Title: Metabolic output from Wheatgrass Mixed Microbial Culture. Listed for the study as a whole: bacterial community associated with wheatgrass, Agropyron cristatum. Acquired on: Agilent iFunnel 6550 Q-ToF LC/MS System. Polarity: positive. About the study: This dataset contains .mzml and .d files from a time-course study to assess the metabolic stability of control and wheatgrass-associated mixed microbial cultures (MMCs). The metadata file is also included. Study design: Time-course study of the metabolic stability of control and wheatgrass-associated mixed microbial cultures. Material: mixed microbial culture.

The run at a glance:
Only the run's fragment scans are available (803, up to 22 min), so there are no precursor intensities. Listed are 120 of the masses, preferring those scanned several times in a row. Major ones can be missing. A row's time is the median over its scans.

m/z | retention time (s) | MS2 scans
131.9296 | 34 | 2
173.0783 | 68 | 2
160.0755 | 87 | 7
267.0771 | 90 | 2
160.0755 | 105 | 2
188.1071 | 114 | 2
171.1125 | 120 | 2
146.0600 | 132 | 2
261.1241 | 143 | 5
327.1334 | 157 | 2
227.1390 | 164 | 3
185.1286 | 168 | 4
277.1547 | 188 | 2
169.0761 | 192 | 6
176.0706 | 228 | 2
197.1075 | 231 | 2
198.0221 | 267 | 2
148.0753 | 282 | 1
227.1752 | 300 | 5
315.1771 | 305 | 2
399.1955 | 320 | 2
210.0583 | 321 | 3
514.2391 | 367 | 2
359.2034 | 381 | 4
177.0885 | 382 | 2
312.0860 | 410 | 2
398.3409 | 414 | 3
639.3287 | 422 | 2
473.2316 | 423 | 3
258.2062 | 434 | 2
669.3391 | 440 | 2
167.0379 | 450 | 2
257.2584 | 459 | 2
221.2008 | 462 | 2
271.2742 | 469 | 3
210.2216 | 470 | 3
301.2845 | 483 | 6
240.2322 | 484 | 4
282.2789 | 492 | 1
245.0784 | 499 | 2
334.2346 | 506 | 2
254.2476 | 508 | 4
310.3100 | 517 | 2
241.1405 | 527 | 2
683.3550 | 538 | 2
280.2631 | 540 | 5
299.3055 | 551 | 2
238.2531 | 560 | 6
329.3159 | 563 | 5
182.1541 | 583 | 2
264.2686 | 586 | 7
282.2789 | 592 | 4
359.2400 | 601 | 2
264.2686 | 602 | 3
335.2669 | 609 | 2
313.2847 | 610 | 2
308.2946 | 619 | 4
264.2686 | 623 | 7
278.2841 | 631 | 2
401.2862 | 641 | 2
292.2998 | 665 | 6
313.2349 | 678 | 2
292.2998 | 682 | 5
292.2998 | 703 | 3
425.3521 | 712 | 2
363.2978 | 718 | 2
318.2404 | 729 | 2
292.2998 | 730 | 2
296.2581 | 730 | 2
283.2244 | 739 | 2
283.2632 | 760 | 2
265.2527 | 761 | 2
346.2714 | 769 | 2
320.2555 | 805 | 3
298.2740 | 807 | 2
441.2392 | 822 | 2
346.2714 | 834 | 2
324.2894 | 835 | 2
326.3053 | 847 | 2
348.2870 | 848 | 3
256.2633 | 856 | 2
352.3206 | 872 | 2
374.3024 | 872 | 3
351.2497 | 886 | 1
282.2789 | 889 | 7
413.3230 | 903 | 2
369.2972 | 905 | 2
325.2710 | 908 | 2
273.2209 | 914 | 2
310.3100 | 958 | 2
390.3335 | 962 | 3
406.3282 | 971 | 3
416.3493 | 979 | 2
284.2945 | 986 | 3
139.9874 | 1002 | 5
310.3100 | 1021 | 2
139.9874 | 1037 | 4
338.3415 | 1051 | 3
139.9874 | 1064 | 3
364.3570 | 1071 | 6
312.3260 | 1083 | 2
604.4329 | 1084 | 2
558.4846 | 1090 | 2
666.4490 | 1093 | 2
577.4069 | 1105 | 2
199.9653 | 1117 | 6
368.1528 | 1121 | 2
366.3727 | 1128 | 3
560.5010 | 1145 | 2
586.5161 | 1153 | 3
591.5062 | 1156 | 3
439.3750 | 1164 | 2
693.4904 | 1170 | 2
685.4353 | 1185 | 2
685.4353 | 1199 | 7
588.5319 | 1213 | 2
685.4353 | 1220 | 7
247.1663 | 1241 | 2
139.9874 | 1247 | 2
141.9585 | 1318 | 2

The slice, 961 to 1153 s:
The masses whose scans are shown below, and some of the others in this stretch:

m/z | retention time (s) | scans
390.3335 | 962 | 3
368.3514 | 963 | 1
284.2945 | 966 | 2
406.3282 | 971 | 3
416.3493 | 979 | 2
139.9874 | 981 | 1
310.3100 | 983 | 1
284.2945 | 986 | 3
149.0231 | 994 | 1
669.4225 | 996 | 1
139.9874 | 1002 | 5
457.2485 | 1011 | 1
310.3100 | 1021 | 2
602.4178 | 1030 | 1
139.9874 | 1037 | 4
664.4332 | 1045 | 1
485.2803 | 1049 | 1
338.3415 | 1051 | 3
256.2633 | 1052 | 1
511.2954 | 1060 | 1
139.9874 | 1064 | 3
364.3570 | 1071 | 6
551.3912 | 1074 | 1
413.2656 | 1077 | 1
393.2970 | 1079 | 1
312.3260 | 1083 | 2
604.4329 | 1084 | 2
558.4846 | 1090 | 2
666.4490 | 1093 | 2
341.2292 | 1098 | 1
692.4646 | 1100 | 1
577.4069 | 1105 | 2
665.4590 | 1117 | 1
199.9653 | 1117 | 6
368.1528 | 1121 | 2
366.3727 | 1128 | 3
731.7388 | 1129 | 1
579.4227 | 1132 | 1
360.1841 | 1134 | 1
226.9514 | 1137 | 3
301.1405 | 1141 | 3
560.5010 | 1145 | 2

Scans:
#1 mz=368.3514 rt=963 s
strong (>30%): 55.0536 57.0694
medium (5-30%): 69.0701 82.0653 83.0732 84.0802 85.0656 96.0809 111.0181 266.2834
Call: Assigned product ions: 57.0694 C4H9+, 55.0536 C4H7+. Ion formula probably C23H46NO2+.

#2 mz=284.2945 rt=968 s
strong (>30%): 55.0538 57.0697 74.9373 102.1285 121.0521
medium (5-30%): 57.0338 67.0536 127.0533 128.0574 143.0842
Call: Assigned product ions: 102.1285 C6H16N+, 67.0536 C5H7+, 57.0697 C4H9+, 57.0338 C3H5O+, 55.0538 C4H7+. Likely formula C18H37NO ([M+H]+, ion C18H38NO+).

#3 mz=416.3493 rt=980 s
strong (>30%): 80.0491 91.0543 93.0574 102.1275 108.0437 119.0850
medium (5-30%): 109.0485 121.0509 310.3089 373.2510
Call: By mass alone: 119.0850 C9H11+, 102.1275 C6H16N+, 91.0543 C7H7+, 80.0491 C5H6N+.

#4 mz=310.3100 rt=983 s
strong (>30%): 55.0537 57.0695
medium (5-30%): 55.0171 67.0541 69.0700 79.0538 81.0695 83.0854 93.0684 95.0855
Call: Peaks explained: 69.0700 C5H9+, 57.0695 C4H9+, 55.0537 C4H7+. Composition C20H40NO+; not identified further.

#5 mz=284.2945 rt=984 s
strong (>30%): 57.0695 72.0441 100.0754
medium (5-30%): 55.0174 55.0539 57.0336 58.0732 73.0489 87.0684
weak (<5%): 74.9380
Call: Assigned product ions: 72.0441 C3H6NO+, 57.0695 C4H9+. Likely formula C18H37NO ([M+H]+, ion C18H38NO+).

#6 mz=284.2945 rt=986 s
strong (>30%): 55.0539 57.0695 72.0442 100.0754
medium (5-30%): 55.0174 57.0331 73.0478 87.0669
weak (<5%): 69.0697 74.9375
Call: Assigned ions: 100.0754 C5H10NO+, 72.0442 C3H6NO+, 57.0695 C4H9+. Likely formula C18H37NO ([M+H]+, ion C18H38NO+). Likely class: Fatty Acyls.

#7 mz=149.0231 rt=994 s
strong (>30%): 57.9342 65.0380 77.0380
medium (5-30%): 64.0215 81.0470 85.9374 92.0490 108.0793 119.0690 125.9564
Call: Fragment formulas: 77.0380 C6H5+, 65.0380 C5H5+. Ion formula probably C8H5O3+. Some main peaks are unassigned, so the spectrum may be mixed.

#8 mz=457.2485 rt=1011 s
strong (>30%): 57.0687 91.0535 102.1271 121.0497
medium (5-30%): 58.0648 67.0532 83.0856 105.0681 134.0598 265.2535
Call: By mass alone: 102.1271 C6H16N+, 91.0535 C7H7+, 83.0856 C6H11+, 58.0648 C3H8N+.

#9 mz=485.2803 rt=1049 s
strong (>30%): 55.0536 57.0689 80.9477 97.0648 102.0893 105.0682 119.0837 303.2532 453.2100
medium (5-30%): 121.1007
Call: By mass alone: 121.1007 C9H13+, 97.0648 C6H9O+, 55.0536 C4H7+.

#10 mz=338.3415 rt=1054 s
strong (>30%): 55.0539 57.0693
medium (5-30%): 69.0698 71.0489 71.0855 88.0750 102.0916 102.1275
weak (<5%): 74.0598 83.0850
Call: Peaks explained: 88.0750 C4H10NO+, 57.0693 C4H9+, 55.0539 C4H7+. Likely formula C22H43NO ([M+H]+, ion C22H44NO+).
Possible structures for C22H43NO [M+H]+ (probability): N-cyclohexylhexadecanamide, CCCCCCCCCCCCCCCC(=O)NC1CCCCC1, p=50% | something else, p=50%

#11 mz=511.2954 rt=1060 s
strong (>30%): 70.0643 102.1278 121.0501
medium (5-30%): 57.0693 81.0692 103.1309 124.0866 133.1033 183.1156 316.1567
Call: By mass alone: 124.0866 C6H10N3+, 102.1278 C6H16N+, 81.0692 C6H9+, 70.0643 C4H8N+, 57.0693 C4H9+.

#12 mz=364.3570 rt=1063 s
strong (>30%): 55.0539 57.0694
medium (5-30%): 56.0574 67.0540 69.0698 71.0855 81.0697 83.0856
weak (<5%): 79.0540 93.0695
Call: Assigned ions: 69.0698 C5H9+, 57.0694 C4H9+, 55.0539 C4H7+. Composition C24H46NO+; not identified further.

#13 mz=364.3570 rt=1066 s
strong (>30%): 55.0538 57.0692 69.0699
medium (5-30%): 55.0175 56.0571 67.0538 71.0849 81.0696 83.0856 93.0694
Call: Composition C24H46NO+; not identified further.

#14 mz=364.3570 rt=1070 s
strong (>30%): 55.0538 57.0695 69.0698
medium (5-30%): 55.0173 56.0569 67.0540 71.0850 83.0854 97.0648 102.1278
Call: Fragment formulas: 83.0854 C6H11+, 69.0698 C5H9+, 57.0695 C4H9+, 55.0538 C4H7+. Composition C24H46NO+; not identified further.

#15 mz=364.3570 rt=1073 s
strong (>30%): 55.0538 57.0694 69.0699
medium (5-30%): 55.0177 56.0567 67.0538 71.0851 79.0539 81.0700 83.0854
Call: Assigned product ions: 83.0854 C6H11+, 81.0700 C6H9+, 69.0699 C5H9+, 67.0538 C5H7+, 57.0694 C4H9+, 55.0538 C4H7+. Composition C24H46NO+; not identified further.

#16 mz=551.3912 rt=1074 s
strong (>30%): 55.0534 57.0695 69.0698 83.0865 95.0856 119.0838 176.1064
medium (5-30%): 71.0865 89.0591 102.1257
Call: By mass alone: 95.0856 C7H11+, 89.0591 C4H9O2+, 69.0698 C5H9+, 57.0695 C4H9+, 55.0534 C4H7+.

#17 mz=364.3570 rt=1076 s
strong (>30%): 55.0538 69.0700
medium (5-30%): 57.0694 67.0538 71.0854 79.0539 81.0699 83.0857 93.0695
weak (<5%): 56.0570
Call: Peaks explained: 83.0857 C6H11+, 81.0699 C6H9+, 69.0700 C5H9+, 67.0538 C5H7+, 57.0694 C4H9+, 55.0538 C4H7+. Composition C24H46NO+; not identified further.

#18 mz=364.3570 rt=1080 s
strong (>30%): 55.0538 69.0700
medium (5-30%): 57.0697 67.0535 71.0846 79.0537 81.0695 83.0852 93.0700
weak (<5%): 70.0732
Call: Peaks explained: 83.0852 C6H11+, 69.0700 C5H9+, 57.0697 C4H9+, 55.0538 C4H7+. Composition C24H46NO+; not identified further.

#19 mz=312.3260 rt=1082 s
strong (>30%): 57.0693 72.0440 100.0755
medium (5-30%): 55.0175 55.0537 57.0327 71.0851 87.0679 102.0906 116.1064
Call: Fragment formulas: 100.0755 C5H10NO+, 72.0440 C3H6NO+, 57.0693 C4H9+. Likely formula C20H41NO ([M+H]+, ion C20H42NO+).
Possible structures for C20H41NO [M+H]+ (probability): N,N-dimethyloctadecanamide, CCCCCCCCCCCCCCCCCC(=O)N(C)C, p=43% | something else, p=57%

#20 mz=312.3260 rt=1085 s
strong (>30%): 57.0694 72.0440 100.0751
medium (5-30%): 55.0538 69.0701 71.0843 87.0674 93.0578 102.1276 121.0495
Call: Peaks explained: 102.1276 C6H16N+, 100.0751 C5H10NO+, 72.0440 C3H6NO+, 69.0701 C5H9+, 57.0694 C4H9+, 55.0538 C4H7+. Likely formula C20H41NO ([M+H]+, ion C20H42NO+).

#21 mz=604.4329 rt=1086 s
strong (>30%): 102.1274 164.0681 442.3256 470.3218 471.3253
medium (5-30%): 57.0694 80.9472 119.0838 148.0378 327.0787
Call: By mass alone: 102.1274 C6H16N+, 57.0694 C4H9+.

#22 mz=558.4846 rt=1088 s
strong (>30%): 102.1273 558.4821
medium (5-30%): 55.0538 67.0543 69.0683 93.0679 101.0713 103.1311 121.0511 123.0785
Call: By mass alone: 102.1273 C6H16N+, 101.0713 C4H9N2O+, 67.0543 C5H7+, 55.0538 C4H7+.

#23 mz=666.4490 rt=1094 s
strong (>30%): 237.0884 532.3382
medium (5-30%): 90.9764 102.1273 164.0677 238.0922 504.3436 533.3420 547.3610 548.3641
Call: By mass alone: 102.1273 C6H16N+. Ranked ion formulas (unconfirmed): C34H65N3NaO6S+ 0.13.

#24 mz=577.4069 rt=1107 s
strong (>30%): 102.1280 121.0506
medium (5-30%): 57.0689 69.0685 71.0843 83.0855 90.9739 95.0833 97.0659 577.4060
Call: By mass alone: 121.0506 C5H5N4+, 102.1280 C6H16N+, 83.0855 C6H11+.

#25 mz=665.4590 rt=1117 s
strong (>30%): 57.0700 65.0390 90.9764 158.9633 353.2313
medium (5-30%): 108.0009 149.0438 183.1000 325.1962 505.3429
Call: By mass alone: 65.0390 C5H5+, 57.0700 C4H9+.

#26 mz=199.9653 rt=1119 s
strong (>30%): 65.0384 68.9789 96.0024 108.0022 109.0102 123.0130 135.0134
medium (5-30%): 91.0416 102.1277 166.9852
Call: Assigned ions: 109.0102 C6H5S+, 65.0384 C5H5+. Likely formula C7H5NS3 ([M+H]+, ion C7H6NS3+).
Possible structures for C7H5NS3 [M+H]+ (probability): 2-(disulfanyl)-1,3-benzothiazole, SSc1nc2ccccc2s1, p=49% | something else, p=51%

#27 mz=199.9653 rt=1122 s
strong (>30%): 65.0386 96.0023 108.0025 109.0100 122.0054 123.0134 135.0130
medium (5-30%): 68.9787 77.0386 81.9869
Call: Assigned product ions: 122.0054 C6H4NS+, 109.0100 C6H5S+, 68.9787 C3HS+, 65.0386 C5H5+. Likely formula C7H5NS3 ([M+H]+, ion C7H6NS3+).
Possible structures for C7H5NS3 [M+H]+ (probability): 2-(disulfanyl)-1,3-benzothiazole, SSc1nc2ccccc2s1, p=49% | something else, p=51%

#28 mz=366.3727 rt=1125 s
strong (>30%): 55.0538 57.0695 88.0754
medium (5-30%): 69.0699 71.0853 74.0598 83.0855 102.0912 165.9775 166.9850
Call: Likely formula C24H47NO ([M+H]+, ion C24H48NO+). A better scan would help confirm this.
Possible structures for C24H47NO [M+H]+ (probability): N-cyclohexyloctadecanamide, CCCCCCCCCCCCCCCCCC(=O)NC1CCCCC1, p=7% | something else, p=93%

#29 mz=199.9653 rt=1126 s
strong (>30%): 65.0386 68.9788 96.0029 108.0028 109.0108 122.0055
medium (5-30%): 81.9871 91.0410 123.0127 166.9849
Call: Fragments: 122.0055 C6H4NS+, 109.0108 C6H5S+, 68.9788 C3HS+, 65.0386 C5H5+. Likely formula C7H5NS3 ([M+H]+, ion C7H6NS3+).
Possible structures for C7H5NS3 [M+H]+ (probability): 2-(disulfanyl)-1,3-benzothiazole, SSc1nc2ccccc2s1, p=49% | something else, p=51%

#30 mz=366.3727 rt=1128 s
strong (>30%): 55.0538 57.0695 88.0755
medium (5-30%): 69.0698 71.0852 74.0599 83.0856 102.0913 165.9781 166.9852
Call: Likely formula C24H47NO ([M+H]+, ion C24H48NO+). A better scan would help confirm this.
Possible structures for C24H47NO [M+H]+ (probability): N-cyclohexyloctadecanamide, CCCCCCCCCCCCCCCCCC(=O)NC1CCCCC1, p=9% | something else, p=91%

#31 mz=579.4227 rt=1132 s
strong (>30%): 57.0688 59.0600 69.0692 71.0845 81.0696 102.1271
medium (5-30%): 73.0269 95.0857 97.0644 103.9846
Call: By mass alone: 102.1271 C6H16N+, 95.0857 C7H11+, 81.0696 C6H9+, 69.0692 C5H9+, 59.0600 C2H7N2+.

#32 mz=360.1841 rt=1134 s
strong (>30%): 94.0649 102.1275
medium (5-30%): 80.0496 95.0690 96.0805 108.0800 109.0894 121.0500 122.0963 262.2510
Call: Ranked ion formulas (unconfirmed): C17H30NO5S+ 0.71. If right, neutral C17H29NO5S, [M+H]+. Assuming C17H30NO5S+: fragments: 122.0963 C8H12N+, 121.0500 C4H9O4+, 102.1275 C6H16N+, 96.0805 C6H10N+, 94.0649 C6H8N+, 80.0496 C5H6N+.

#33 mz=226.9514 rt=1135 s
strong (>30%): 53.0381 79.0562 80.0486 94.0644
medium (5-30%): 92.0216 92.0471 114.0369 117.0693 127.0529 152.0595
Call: Not annotated.

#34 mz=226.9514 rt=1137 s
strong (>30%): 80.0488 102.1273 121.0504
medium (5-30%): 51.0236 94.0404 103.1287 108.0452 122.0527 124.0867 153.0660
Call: Not annotated.

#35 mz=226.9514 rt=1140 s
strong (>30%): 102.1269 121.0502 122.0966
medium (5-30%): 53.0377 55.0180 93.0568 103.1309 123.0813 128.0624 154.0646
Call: Unassigned.

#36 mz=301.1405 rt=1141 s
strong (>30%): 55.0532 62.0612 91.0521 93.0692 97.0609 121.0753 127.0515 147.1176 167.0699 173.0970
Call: By mass alone: 121.0753 C7H9N2+, 93.0692 C7H9+.

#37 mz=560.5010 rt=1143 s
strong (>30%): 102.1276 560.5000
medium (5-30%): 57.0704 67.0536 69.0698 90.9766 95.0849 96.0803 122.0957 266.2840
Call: By mass alone: 102.1276 C6H16N+, 96.0803 C6H10N+, 95.0849 C7H11+, 69.0698 C5H9+, 67.0536 C5H7+. Ranked ion formulas (unconfirmed): C31H66N3O5+ 0.12.

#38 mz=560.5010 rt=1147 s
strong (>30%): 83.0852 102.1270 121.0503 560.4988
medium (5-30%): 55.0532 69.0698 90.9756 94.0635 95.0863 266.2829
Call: By mass alone: 102.1270 C6H16N+, 83.0852 C6H11+, 69.0698 C5H9+.

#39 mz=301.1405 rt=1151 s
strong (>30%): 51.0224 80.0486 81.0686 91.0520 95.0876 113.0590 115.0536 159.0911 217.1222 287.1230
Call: Fragment formulas: 217.1222 C14H17O2+, 115.0536 C9H7+, 113.0590 C6H9O2+, 51.0224 C4H3+. Ion formula probably C16H22NaO4+.

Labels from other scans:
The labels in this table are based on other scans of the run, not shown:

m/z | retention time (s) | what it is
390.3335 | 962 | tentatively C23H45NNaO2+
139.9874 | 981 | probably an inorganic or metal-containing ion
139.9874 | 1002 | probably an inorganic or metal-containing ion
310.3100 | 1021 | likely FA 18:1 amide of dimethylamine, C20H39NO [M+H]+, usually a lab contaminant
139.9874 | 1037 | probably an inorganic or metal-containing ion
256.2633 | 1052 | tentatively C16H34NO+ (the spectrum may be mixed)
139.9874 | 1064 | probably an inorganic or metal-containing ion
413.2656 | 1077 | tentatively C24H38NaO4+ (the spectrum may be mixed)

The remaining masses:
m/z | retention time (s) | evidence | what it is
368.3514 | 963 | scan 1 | tentatively C23H46NO2+
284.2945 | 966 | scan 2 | probably C18H37NO [M+H]+
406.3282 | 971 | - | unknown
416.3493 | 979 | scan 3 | unknown
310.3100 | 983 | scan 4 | C20H40NO+
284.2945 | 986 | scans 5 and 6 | probably C18H37NO [M+H]+
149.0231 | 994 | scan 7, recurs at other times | tentatively C8H5O3+ (the spectrum may be mixed) (perhaps background, or a peak's tail)
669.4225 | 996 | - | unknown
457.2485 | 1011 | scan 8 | unknown
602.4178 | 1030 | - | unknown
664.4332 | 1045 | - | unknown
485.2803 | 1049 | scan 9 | unknown
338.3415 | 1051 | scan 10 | probably C22H43NO [M+H]+
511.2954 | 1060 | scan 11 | unknown
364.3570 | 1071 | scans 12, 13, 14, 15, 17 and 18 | C24H46NO+
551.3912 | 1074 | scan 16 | unknown
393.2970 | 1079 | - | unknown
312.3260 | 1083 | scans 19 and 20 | probably C20H41NO [M+H]+
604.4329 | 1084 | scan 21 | unknown
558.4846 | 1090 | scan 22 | unknown
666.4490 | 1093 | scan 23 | unknown
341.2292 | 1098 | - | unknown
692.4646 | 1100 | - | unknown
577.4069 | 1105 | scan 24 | unknown
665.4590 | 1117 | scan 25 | unknown
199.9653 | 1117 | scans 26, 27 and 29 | probably C7H5NS3 [M+H]+
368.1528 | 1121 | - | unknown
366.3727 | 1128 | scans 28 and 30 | probably C24H47NO [M+H]+
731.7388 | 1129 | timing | probably [2M+H]+ of the molecule that gives 366.3727 (C24H47NO)
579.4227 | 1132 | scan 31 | unknown
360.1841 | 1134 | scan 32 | unknown
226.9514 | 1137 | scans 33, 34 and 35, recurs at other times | unknown (perhaps background, or a peak's tail)
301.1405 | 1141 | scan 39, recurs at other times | tentatively C16H22NaO4+ (perhaps background, or a peak's tail)
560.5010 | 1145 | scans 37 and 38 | unknown

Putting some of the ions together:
- At 1128 s, 2 masses probably come from one molecule, C24H47NO: 366.3727 [M+H]+ and 731.7388 [2M+H]+.